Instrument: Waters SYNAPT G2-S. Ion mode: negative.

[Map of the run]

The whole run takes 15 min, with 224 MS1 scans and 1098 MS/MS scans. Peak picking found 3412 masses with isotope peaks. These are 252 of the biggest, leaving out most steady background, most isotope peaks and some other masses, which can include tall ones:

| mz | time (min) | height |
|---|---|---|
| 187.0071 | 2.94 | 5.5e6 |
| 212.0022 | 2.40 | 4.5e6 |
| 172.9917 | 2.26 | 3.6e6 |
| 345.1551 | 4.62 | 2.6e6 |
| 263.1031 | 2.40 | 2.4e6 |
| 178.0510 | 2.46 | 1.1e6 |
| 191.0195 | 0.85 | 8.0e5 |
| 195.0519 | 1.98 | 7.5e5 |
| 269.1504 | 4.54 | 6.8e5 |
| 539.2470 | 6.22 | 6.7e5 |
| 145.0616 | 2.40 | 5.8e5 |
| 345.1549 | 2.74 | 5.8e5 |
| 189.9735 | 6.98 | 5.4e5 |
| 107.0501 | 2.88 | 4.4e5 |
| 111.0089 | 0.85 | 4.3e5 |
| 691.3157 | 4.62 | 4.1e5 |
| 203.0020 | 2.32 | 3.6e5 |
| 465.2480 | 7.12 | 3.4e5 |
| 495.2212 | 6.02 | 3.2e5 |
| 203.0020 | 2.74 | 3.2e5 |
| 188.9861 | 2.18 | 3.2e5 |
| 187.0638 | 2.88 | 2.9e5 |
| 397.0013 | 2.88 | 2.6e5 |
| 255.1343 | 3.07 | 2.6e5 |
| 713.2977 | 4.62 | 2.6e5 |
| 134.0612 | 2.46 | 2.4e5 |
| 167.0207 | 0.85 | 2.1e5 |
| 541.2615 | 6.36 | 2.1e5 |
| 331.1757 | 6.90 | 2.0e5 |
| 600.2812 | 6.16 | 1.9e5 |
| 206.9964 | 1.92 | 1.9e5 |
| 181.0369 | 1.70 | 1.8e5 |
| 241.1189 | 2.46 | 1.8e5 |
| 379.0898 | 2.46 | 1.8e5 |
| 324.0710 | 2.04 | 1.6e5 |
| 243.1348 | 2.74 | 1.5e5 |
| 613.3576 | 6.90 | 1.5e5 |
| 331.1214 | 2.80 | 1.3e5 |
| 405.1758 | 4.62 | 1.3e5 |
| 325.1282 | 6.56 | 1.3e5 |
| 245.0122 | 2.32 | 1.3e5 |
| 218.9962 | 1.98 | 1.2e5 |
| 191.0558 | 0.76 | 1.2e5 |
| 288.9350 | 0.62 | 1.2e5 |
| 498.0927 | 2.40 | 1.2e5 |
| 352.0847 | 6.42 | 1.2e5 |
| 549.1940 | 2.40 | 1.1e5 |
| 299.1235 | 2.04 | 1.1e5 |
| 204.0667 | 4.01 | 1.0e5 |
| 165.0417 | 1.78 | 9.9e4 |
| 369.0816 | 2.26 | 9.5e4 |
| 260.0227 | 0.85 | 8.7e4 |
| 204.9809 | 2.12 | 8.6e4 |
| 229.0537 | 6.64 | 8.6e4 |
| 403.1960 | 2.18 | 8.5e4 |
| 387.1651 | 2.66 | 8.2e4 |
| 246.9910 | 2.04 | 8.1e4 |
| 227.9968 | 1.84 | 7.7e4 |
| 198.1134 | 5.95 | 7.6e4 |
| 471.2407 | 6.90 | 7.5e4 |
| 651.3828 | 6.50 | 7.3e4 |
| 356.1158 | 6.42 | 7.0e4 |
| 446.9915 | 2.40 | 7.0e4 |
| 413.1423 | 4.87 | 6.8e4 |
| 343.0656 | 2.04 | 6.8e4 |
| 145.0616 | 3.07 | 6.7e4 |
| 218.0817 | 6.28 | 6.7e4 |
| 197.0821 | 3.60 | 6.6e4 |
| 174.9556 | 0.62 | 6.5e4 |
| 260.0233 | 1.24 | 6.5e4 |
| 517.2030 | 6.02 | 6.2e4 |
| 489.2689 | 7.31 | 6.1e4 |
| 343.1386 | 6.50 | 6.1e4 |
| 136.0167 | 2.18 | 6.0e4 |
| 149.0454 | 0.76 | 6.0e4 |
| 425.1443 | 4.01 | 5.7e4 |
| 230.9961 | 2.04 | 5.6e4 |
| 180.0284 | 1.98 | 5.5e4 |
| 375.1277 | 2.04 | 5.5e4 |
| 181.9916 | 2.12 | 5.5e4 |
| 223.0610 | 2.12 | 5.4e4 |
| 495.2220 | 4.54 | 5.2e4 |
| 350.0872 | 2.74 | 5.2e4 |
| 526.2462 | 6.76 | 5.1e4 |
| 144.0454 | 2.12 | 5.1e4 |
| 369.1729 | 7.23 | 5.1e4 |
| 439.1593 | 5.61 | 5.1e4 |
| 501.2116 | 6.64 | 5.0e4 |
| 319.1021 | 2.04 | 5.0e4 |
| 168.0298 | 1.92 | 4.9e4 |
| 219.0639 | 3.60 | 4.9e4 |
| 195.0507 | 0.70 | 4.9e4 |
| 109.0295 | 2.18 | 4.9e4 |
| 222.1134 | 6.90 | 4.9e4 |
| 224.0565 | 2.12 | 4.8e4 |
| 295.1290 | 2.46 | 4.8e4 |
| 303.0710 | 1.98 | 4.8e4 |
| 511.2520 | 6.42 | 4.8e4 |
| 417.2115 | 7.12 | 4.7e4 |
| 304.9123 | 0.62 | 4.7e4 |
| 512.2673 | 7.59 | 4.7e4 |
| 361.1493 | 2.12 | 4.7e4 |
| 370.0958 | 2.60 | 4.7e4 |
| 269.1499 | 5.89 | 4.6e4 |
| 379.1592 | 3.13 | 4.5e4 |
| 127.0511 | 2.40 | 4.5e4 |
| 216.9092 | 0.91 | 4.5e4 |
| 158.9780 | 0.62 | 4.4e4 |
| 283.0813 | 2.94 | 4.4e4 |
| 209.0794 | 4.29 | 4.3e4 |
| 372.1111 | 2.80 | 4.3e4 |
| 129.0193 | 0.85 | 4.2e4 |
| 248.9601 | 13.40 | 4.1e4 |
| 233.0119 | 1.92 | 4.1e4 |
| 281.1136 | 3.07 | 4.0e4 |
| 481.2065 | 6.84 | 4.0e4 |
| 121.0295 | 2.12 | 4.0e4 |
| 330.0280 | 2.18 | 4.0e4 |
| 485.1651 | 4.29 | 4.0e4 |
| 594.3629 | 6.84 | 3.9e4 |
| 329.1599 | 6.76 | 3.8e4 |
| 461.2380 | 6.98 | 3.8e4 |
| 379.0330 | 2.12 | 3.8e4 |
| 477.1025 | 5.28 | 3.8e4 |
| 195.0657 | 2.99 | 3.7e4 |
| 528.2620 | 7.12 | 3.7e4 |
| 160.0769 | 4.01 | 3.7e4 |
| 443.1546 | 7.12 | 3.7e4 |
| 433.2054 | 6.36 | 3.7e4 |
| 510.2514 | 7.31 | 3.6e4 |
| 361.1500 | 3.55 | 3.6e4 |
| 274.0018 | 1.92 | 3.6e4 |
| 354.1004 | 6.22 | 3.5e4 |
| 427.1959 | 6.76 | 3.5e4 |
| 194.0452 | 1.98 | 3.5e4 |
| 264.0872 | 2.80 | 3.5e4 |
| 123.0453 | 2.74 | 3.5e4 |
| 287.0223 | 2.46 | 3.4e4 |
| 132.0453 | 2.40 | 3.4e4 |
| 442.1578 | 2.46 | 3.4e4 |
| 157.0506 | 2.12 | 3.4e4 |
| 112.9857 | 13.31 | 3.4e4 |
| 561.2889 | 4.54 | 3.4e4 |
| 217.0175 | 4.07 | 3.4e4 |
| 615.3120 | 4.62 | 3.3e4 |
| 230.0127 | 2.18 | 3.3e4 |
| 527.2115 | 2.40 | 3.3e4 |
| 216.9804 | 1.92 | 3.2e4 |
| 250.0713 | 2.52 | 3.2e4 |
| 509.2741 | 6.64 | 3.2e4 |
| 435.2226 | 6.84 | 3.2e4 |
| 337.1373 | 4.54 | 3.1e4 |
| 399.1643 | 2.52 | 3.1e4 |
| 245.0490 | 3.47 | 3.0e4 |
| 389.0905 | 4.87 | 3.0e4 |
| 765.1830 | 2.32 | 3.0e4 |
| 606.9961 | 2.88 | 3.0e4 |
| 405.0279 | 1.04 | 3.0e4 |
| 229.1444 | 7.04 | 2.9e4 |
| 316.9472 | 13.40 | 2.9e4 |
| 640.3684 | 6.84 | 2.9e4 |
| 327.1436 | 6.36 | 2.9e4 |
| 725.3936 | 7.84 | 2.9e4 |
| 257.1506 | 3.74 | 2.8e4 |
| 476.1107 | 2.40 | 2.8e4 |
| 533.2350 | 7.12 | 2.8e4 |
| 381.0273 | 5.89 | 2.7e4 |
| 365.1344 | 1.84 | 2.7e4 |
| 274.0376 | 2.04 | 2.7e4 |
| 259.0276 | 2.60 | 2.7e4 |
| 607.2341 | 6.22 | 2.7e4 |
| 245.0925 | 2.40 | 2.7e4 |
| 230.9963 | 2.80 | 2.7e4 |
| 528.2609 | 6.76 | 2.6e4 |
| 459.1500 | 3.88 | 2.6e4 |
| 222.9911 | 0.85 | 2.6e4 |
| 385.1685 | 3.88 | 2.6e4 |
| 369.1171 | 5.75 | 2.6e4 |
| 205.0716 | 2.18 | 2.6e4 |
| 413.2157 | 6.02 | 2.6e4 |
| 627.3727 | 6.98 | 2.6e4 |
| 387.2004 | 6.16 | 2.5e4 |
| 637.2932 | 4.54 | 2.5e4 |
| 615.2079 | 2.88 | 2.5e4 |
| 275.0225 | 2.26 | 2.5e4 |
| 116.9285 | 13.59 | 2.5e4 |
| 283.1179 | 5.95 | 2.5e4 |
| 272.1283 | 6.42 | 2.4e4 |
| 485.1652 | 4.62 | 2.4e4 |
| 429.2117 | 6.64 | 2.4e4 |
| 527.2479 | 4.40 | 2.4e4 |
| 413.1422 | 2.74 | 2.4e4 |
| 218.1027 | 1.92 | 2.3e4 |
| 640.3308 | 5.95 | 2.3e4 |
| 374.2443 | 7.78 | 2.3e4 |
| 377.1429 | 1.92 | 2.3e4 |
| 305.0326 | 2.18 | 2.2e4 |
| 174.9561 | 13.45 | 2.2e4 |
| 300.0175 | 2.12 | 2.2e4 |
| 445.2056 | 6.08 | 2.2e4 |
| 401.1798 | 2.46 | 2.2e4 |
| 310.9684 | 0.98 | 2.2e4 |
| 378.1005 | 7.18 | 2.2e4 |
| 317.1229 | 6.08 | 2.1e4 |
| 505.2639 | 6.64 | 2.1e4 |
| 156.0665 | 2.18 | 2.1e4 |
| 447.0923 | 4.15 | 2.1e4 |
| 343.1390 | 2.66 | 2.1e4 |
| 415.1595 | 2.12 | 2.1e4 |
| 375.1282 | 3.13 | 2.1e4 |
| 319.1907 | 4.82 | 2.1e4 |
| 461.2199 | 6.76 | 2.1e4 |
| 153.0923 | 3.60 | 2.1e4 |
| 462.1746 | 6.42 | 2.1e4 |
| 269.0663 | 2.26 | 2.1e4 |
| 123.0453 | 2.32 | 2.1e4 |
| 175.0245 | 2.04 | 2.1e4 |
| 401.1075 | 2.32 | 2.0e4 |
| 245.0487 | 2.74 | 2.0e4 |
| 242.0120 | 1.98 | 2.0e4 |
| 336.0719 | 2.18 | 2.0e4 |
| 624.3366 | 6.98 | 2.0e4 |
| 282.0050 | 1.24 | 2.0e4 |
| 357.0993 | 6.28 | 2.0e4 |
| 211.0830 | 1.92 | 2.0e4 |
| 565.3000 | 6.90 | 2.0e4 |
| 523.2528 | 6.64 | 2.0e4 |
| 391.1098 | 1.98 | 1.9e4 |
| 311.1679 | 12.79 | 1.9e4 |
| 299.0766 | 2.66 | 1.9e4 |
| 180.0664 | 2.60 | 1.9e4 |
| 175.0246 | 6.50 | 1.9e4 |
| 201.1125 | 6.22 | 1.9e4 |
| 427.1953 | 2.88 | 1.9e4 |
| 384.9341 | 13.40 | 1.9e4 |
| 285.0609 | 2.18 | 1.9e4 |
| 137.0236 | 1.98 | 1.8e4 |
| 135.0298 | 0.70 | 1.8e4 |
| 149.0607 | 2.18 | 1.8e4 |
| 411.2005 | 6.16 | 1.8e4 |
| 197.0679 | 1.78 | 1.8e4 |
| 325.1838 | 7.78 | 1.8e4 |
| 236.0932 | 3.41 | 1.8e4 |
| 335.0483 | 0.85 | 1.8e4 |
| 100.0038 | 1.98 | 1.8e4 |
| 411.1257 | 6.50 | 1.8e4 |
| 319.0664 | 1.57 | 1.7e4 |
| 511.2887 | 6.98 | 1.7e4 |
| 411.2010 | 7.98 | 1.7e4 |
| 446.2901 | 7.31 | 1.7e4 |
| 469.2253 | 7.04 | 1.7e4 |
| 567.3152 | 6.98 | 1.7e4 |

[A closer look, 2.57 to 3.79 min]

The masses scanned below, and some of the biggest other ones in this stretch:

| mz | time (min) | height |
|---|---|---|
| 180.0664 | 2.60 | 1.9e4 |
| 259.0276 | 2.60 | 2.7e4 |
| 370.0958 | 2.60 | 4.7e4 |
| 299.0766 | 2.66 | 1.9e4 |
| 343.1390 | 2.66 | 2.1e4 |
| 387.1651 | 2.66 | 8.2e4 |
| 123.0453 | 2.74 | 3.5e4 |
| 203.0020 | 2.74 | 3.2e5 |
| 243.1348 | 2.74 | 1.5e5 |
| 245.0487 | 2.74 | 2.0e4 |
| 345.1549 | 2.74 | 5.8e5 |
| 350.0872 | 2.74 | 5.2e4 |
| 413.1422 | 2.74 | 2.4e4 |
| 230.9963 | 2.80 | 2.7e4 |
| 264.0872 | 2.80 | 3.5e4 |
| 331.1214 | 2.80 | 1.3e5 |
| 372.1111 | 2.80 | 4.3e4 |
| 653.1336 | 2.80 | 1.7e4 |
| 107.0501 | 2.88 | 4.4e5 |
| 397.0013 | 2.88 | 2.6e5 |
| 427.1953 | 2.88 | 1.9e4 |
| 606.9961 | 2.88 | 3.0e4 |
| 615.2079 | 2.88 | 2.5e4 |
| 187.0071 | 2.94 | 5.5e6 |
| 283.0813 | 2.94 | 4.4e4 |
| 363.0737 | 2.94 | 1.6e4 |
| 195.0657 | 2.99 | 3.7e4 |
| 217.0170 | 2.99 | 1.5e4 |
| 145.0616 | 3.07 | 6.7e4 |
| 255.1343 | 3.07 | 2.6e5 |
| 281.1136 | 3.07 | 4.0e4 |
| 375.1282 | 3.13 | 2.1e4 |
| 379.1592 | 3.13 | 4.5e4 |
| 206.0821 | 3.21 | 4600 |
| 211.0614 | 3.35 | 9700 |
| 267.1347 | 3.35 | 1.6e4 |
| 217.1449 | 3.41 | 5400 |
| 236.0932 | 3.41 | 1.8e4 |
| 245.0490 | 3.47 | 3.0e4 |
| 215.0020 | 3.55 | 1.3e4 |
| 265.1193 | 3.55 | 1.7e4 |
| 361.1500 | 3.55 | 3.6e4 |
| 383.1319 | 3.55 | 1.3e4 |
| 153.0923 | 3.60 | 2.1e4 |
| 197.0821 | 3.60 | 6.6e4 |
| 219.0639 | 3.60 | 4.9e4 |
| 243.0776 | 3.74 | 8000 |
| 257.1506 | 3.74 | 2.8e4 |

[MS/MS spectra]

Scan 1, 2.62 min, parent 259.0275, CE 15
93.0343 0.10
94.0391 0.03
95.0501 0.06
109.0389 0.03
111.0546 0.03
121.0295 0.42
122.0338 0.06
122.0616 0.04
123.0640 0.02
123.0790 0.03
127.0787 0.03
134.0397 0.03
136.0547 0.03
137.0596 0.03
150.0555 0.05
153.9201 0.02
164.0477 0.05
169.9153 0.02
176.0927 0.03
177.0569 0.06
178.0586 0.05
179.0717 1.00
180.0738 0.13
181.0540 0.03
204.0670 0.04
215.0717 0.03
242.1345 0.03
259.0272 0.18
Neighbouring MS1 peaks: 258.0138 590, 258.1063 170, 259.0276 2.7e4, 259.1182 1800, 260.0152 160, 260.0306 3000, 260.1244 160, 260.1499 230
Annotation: Likely formula C10H12O6S ([M-H]-, ion C10H11O6S-). Class: Organic sulfuric acids and derivatives.
Annotated peaks: m/z 93.0343 C6H5O-; m/z 95.0501 C6H7O-; m/z 121.0295 C7H5O2-; m/z 177.0569 C10H9O3- (H2O3S lost); m/z 179.0717 C10H11O3- (SO3 lost); m/z 259.0272 precursor
Ranked candidates for C10H12O6S [M-H]-: CC(=O)CCc1ccc(OS(=O)(=O)O)c(O)c1 (in silico) 6%; CC(=O)CCc1ccc(O)c(OS(=O)(=O)O)c1 (in silico) 5%; none of these 89%

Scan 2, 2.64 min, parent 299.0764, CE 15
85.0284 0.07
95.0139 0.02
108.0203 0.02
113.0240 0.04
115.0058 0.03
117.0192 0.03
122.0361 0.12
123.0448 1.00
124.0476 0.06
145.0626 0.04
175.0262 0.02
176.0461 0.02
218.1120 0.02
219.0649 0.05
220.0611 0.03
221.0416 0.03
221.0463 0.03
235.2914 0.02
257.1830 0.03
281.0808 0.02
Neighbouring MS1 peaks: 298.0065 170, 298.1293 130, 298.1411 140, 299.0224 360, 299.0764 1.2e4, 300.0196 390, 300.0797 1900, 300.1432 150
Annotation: Likely formula C13H16O8 ([M-H]-, ion C13H15O8-).
Annotated peaks: m/z 85.0284 C4H5O2-; m/z 123.0448 C7H7O2-; m/z 219.0649 C12H11O4- (CH4O4 lost)
Ranked candidates for C13H16O8 [M-H]-: Cc1ccc(O)c(OC2OC(C(=O)O)C(O)C(O)C2O)c1 20%; 4-Methylcatechol 1-glucuronide, Cc1ccc(OC2OC(C(=O)O)C(O)C(O)C2O)c(O)c1 6%; none of these 74%

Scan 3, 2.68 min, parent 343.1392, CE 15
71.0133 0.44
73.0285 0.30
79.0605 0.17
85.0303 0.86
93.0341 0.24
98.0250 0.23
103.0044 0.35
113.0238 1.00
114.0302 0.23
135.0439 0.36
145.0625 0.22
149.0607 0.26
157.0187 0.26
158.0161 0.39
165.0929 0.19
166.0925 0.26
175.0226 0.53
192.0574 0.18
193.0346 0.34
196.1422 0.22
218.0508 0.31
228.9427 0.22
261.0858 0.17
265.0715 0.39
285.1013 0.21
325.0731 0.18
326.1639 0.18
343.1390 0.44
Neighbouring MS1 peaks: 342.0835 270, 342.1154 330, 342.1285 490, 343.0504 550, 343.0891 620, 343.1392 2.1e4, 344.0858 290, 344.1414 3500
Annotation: Tentative composition C16H23O8-.
Annotated peaks: m/z 71.0133 C3H3O2-; m/z 73.0285 C3H5O2-; m/z 85.0303 C4H5O2-; m/z 93.0341 C6H5O-; m/z 103.0044 C3H3O4-; m/z 113.0238 C5H5O3-; m/z 135.0439 C8H7O2-; m/z 149.0607 C9H9O2-; m/z 165.0929 C10H13O2-; m/z 193.0346 C6H9O7-; m/z 265.0715 C13H13O6-; m/z 343.1390 precursor

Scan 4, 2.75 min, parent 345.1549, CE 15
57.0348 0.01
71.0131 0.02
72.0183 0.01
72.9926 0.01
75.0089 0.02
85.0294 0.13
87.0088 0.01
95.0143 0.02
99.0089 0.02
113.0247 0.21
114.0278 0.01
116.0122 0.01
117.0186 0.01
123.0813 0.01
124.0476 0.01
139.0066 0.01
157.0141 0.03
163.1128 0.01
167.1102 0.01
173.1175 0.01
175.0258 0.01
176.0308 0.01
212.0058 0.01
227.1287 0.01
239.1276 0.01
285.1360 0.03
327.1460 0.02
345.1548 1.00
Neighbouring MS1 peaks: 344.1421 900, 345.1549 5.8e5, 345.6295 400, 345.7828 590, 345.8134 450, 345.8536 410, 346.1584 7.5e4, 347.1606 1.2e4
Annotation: Ion formula C16H25O8-; adduct and structure open.
Annotated peaks: m/z 57.0348 C3H5O-; m/z 71.0131 C3H3O2-; m/z 75.0089 C2H3O3-; m/z 85.0294 C4H5O2-; m/z 87.0088 C3H3O3-; m/z 95.0143 C5H3O2-; m/z 99.0089 C4H3O3-; m/z 113.0247 C5H5O3-; m/z 123.0813 C8H11O-; m/z 157.0141 C6H5O5-; m/z 163.1128 C11H15O-; m/z 227.1287 C12H19O4-; m/z 239.1276 C13H19O4-; m/z 285.1360 C14H21O6- (C2H4O2 lost); m/z 327.1460 C16H23O7- (H2O lost); m/z 345.1548 precursor

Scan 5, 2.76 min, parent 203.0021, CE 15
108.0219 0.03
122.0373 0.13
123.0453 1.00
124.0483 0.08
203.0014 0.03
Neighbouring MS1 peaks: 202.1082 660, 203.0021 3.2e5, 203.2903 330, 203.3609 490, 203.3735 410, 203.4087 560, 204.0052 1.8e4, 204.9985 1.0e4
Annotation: Likely formula C7H8O5S ([M-H]-, ion C7H7O5S-). Class: Organic sulfuric acids and derivatives.
Annotated peaks: m/z 123.0453 C7H7O2- (SO3 lost); m/z 203.0014 precursor
Ranked candidates for C7H8O5S [M-H]-: 2-Methoxyphenol sulfate, COc1ccccc1OS(=O)(=O)O 26%; 3-Methoxyphenol sulfate, COc1cccc(OS(=O)(=O)O)c1 7%; none of these 67%

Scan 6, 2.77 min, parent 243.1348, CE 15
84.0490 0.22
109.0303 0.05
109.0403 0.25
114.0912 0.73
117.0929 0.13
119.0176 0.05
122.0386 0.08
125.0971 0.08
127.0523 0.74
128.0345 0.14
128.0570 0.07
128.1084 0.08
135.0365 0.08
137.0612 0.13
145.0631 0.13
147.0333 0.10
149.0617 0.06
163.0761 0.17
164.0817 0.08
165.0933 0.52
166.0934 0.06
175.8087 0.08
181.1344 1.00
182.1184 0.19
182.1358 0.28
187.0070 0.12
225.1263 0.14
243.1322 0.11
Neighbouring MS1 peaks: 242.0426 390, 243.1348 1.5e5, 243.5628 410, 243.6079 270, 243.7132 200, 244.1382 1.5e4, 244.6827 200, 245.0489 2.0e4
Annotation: Likely formula C11H20N2O4 ([M-H]-, ion C11H19N2O4-). Class: Carboxylic acids and derivatives.
Annotated peaks: m/z 109.0303 C6H5O2-; m/z 109.0403 C5H5N2O-; m/z 114.0912 C6H12NO-; m/z 117.0929 C6H13O2-; m/z 125.0971 C8H13O-; m/z 127.0523 C5H7N2O2-; m/z 128.0345 C5H6NO3-; m/z 128.1084 C7H14NO-; m/z 137.0612 C8H9O2-; m/z 145.0631 C5H9N2O3- (C6H10O lost); m/z 149.0617 C9H9O2-; m/z 163.0761 C10H11O2-; m/z 165.0933 C10H13O2- (CH6N2O2 lost); m/z 181.1344 C10H17N2O- (CH2O3 lost); m/z 182.1184 C10H16NO2- (CH3NO2 lost); m/z 225.1263 C11H17N2O3- (H2O lost)
Ranked candidates for C11H20N2O4 [M-H]-: hexanoylglutamine, CCCCCC(=O)NC(CCC(N)=O)C(=O)O 19%; isocaproylglutamine, CC(C)CCC(=O)NC(CCC(N)=O)C(=O)O 9%; none of these 72%

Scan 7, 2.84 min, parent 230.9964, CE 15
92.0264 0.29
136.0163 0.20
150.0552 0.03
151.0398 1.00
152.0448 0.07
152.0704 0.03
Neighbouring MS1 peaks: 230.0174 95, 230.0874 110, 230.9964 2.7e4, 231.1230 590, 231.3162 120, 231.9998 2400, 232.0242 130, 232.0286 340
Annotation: Likely formula C8H8O6S ([M-H]-, ion C8H7O6S-).
Annotated peaks: m/z 151.0398 C8H7O3- (SO3 lost)
Ranked candidates for C8H8O6S [M-H]-: methyl-4-hydroxybenzoate O-sulfate, COC(=O)c1ccc(OS(=O)(=O)O)cc1 49%; Vanillin-4-sulfate, COc1cc(C=O)ccc1OS(=O)(=O)O 4%; COC(=O)c1cccc(OS(=O)(=O)O)c1 (in silico) 3%; none of these 44%

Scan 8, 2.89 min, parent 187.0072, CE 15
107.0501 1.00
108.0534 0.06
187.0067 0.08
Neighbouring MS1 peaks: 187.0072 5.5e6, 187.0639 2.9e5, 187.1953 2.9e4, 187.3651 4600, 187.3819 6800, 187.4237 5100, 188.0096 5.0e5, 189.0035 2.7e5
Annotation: Ion formula C7H7O4S-; adduct and structure open. Class: Organic sulfuric acids and derivatives.
Annotated peaks: m/z 107.0501 C7H7O- (SO3 lost); m/z 187.0067 precursor

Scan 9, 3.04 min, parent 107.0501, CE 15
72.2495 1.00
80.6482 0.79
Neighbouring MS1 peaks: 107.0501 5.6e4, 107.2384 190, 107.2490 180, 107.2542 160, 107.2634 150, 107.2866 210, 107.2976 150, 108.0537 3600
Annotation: Elutes with scan 8, which has this ion among its fragments, so it may be a piece formed before the scan. Going by this scan only: Tentative composition C7H7O-. A better scan would help confirm this. Much of the strong signal is not assigned to this ion.

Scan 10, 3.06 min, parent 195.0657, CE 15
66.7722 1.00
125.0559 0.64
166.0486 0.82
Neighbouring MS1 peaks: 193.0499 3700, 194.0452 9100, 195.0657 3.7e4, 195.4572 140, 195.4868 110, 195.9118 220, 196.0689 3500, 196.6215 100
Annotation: Tentative composition C10H11O4-. A better scan would help confirm this. Much of the strong signal is not assigned to this ion.

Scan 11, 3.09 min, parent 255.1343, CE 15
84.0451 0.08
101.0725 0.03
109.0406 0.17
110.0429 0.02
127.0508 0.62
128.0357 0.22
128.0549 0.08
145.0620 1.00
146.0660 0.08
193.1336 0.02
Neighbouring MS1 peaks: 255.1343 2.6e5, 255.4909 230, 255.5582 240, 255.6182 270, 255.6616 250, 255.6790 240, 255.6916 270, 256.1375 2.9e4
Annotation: Likely formula C12H20N2O4 ([M-H]-, ion C12H19N2O4-). Class: Carboxylic acids and derivatives.
Annotated peaks: m/z 84.0451 C4H6NO-; m/z 109.0406 C5H5N2O-; m/z 127.0508 C5H7N2O2-; m/z 128.0357 C5H6NO3-; m/z 145.0620 C5H9N2O3-
Ranked candidates for C12H20N2O4 [M-H]-: 5-amino-2-(hept-3-enoylamino)-5-oxopentanoic acid, CCCC=CCC(=O)NC(CCC(N)=O)C(=O)O (in silico) 14%; N(2)-[(2E)-3-methylhex-2-enoyl]-glutamine, CCCC(C)=CC(=O)NC(CCC(N)=O)C(=O)O 11%; none of these 75%

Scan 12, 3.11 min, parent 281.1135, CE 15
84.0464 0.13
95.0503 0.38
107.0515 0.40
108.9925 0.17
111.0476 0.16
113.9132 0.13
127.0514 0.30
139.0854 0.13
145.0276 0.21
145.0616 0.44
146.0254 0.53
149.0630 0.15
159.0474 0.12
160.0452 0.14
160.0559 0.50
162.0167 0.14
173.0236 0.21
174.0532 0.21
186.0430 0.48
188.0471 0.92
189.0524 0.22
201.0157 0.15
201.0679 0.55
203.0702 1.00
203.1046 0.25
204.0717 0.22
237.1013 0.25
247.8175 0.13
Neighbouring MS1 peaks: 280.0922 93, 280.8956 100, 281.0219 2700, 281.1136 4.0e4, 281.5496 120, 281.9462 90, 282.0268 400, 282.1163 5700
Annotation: Likely formula C13H18N2O5 ([M-H]-, ion C13H17N2O5-). Class: Carboxylic acids and derivatives. A better scan would help confirm this.
Annotated peaks: m/z 84.0464 C4H6NO-; m/z 95.0503 C6H7O-; m/z 107.0515 C7H7O-; m/z 127.0514 C5H7N2O2-; m/z 145.0616 C5H9N2O3-; m/z 201.0679 C11H9N2O2-; m/z 203.0702 C12H11O3- (CH6N2O2 lost)
Ranked candidates for C13H18N2O5 [M-H]-: COc1cc(CNC(CCC(N)=O)C(=O)O)ccc1O 45%; NC(=O)CCC(NCCc1ccc(O)c(O)c1)C(=O)O 11%; NC(CCC(=O)NCCc1ccc(O)c(O)c1)C(=O)O 4%; none of these 40%

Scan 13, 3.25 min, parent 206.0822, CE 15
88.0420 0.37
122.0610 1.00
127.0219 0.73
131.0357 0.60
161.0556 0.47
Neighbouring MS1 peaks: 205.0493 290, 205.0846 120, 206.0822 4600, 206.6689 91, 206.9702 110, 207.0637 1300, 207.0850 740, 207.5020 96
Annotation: Likely formula C11H13NO3 ([M-H]-, ion C11H12NO3-). Much of the strong signal is not assigned to this ion.

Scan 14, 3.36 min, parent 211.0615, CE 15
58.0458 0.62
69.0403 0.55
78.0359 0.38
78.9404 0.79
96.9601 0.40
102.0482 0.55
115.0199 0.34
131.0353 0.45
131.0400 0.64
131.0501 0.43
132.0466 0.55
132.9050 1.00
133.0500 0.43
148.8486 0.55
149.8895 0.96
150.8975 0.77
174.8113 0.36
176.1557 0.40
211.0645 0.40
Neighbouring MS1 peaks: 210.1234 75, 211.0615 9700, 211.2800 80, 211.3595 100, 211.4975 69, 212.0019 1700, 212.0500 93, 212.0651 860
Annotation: Tentative composition C10H11O5-. A better scan would help confirm this. Much of the strong signal is not assigned to this ion.

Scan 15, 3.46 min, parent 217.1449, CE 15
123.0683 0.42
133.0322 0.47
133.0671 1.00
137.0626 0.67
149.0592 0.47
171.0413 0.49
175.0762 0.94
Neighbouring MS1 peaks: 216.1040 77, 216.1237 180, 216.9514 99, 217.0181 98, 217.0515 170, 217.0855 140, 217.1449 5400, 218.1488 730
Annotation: Tentative composition C11H21O4-. Much of the strong signal is not assigned to this ion.

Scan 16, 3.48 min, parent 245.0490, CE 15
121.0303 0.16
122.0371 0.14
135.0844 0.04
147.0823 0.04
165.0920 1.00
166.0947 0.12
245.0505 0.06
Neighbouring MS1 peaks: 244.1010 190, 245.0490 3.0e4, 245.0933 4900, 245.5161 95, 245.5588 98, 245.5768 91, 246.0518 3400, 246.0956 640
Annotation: Ion formula C10H13O5S-; adduct and structure open. Class: Organic sulfuric acids and derivatives.
Annotated peaks: m/z 121.0303 C7H5O2-; m/z 165.0920 C10H13O2- (SO3 lost); m/z 245.0505 precursor

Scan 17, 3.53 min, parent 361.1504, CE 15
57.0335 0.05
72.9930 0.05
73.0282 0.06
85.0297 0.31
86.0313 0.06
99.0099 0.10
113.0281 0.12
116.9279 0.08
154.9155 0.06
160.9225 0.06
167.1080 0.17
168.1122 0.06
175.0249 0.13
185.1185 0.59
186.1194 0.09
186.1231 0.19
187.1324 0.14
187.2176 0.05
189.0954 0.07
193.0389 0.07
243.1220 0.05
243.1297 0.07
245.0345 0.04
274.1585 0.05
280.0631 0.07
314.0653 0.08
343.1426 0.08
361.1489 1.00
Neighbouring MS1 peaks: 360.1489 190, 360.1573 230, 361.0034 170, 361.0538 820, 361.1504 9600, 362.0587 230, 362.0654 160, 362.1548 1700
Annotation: Ion formula C16H25O9-; adduct and structure open.
Annotated peaks: m/z 57.0335 C3H5O-; m/z 72.9930 C2HO3-; m/z 73.0282 C3H5O2-; m/z 85.0297 C4H5O2-; m/z 99.0099 C4H3O3-; m/z 167.1080 C10H15O2-; m/z 175.0249 C6H7O6-; m/z 185.1185 C10H17O3-; m/z 243.1220 C12H19O5-; m/z 343.1426 C16H23O8- (H2O lost); m/z 361.1489 precursor

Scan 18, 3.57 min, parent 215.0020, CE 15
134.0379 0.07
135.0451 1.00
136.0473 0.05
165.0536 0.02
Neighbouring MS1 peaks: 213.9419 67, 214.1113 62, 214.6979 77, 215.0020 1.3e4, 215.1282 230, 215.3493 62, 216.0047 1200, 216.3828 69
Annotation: Likely formula C8H8O5S ([M-H]-, ion C8H7O5S-).
Annotated peaks: m/z 135.0451 C8H7O2- (SO3 lost)
Ranked candidates for C8H8O5S [M-H]-: (5-ethenyl-2-hydroxyphenyl)oxidanesulfonic acid, C=Cc1ccc(O)c(OS(=O)(=O)O)c1 21%; (4-ethenyl-2-hydroxyphenyl) hydrogen sulfate, C=Cc1ccc(OS(=O)(=O)O)c(O)c1 (in silico) 5%; none of these 74%

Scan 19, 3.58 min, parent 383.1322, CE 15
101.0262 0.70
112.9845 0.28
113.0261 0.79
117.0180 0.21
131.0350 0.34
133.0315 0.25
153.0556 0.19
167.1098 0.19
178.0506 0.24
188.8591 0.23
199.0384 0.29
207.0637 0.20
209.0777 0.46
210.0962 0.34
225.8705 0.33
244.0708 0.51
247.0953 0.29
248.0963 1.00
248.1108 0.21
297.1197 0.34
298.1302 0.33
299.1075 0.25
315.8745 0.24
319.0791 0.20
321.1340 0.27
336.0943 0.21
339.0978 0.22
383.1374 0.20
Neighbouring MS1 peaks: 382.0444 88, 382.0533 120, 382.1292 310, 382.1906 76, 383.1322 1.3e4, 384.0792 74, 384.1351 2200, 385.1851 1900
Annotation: Tentative composition C16H24NaO9-. This ion alone may not settle the call. Much of the strong signal is not assigned to this ion.

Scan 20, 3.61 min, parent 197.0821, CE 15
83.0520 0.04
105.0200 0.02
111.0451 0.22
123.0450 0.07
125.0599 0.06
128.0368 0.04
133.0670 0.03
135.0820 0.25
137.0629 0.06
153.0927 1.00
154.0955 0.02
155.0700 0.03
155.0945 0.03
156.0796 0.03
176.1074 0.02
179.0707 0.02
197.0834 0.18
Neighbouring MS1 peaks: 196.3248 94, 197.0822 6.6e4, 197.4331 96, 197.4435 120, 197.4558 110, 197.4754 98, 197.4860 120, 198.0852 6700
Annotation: Likely formula C10H14O4 ([M-H]-, ion C10H13O4-).
Annotated peaks: m/z 111.0451 C6H7O2- (C4H6O2 lost); m/z 123.0450 C7H7O2- (C3H6O2 lost); m/z 125.0599 C7H9O2- (C3H4O2 lost); m/z 135.0820 C9H11O- (CH2O3 lost); m/z 153.0927 C9H13O2- (CO2 lost); m/z 197.0834 precursor
Ranked candidates for C10H14O4 [M-H]-: O=C(O)CCCC1C(=O)CCCC1=O (in silico) 12%; 4-(2,5-dimethyl-4-oxofuran-3-yl)butanoic acid, CC1=C(CCCC(=O)O)C(=O)C(C)O1 6%; none of these 82%

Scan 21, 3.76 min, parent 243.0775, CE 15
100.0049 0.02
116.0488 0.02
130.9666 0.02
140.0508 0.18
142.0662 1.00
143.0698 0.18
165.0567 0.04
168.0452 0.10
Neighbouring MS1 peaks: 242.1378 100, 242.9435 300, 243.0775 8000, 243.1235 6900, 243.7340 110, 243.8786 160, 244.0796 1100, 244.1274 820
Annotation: Likely formula C13H12N2O3 ([M-H]-, ion C13H11N2O3-).
Annotated peaks: m/z 140.0508 C10H6N-; m/z 142.0662 C10H8N-; m/z 165.0567 C9H9O3- (C4H2N2 lost); m/z 168.0452 C11H6NO- (C2H5NO2 lost)
Ranked candidates for C13H12N2O3 [M-H]-: Indolyl-3-acryloylglycine, O=C(O)CNC(=O)C=Cc1c[nH]c2ccccc12 30%; 2-[3-(1H-indol-2-yl)prop-2-enoylamino]acetic acid, O=C(O)CNC(=O)C=Cc1cc2ccccc2[nH]1 28%; none of these 42%

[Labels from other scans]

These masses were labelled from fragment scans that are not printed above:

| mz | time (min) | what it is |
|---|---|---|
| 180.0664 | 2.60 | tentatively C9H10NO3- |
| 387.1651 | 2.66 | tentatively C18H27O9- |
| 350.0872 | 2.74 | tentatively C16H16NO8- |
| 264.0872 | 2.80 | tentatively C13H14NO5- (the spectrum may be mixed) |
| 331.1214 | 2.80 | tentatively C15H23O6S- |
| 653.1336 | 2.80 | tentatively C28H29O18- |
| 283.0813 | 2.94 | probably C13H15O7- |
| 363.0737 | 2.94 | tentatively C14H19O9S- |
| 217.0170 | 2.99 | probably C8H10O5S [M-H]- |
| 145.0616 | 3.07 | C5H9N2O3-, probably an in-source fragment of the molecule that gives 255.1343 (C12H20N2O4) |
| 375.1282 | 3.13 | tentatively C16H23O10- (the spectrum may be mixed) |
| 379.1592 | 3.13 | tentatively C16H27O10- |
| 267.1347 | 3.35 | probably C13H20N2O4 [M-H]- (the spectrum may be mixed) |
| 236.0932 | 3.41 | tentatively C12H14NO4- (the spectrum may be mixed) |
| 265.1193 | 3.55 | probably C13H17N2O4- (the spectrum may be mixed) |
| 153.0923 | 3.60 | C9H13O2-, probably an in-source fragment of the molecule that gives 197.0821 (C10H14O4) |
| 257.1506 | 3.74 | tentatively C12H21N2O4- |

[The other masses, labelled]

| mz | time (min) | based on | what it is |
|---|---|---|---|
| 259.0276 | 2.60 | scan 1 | probably C10H12O6S [M-H]- |
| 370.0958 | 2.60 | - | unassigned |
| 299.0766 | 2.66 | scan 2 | probably C13H16O8 [M-H]- |
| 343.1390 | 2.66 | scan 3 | tentatively C16H23O8- |
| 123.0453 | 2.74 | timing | probably an in-source fragment of the molecule that gives 203.0020 (C7H8O5S) |
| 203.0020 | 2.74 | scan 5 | probably C7H8O5S [M-H]- |
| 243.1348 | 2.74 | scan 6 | probably C11H20N2O4 [M-H]- |
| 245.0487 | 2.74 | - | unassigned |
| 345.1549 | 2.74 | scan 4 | C16H25O8- |
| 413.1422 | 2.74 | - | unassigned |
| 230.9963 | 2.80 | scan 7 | probably C8H8O6S [M-H]- |
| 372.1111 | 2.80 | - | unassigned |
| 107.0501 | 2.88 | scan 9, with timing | C7H7O-, probably an in-source fragment of the molecule that gives 187.0071 (C7H7O4S-) |
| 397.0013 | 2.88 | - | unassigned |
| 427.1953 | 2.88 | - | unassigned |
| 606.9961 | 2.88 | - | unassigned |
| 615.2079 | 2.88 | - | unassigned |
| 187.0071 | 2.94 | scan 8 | C7H7O4S- |
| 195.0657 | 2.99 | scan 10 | tentatively C10H11O4- (the spectrum may be mixed) |
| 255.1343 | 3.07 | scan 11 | probably C12H20N2O4 [M-H]- |
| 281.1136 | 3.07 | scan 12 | probably C13H18N2O5 [M-H]- |
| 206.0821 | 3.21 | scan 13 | probably C11H13NO3 [M-H]- (the spectrum may be mixed) |
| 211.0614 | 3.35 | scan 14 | tentatively C10H11O5- (the spectrum may be mixed) |
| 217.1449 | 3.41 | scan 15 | tentatively C11H21O4- (the spectrum may be mixed) |
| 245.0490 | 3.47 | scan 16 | C10H13O5S- |
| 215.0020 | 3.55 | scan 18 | probably C8H8O5S [M-H]- |
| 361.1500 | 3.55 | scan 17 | C16H25O9- |
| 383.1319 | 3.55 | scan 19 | tentatively C16H24NaO9- (the spectrum may be mixed) |
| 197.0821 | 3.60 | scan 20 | probably C10H14O4 [M-H]- |
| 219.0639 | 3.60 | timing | probably [M+Na-2H]- of the molecule that gives 197.0821 (C10H14O4) |
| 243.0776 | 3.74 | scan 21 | probably C13H12N2O3 [M-H]- |

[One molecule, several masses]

- At 2.74 min, 2 masses probably come from one molecule, C7H8O5S: 203.0020 [M-H]- and 123.0453 fragment.
- At 3.07 min, 2 masses probably come from one molecule, C12H20N2O4: 255.1343 [M-H]- and 145.0616 fragment.
- At 3.60 min, 3 masses probably come from one molecule, C10H14O4: 197.0821 [M-H]-, 219.0639 [M+Na-2H]- and 153.0923 fragment.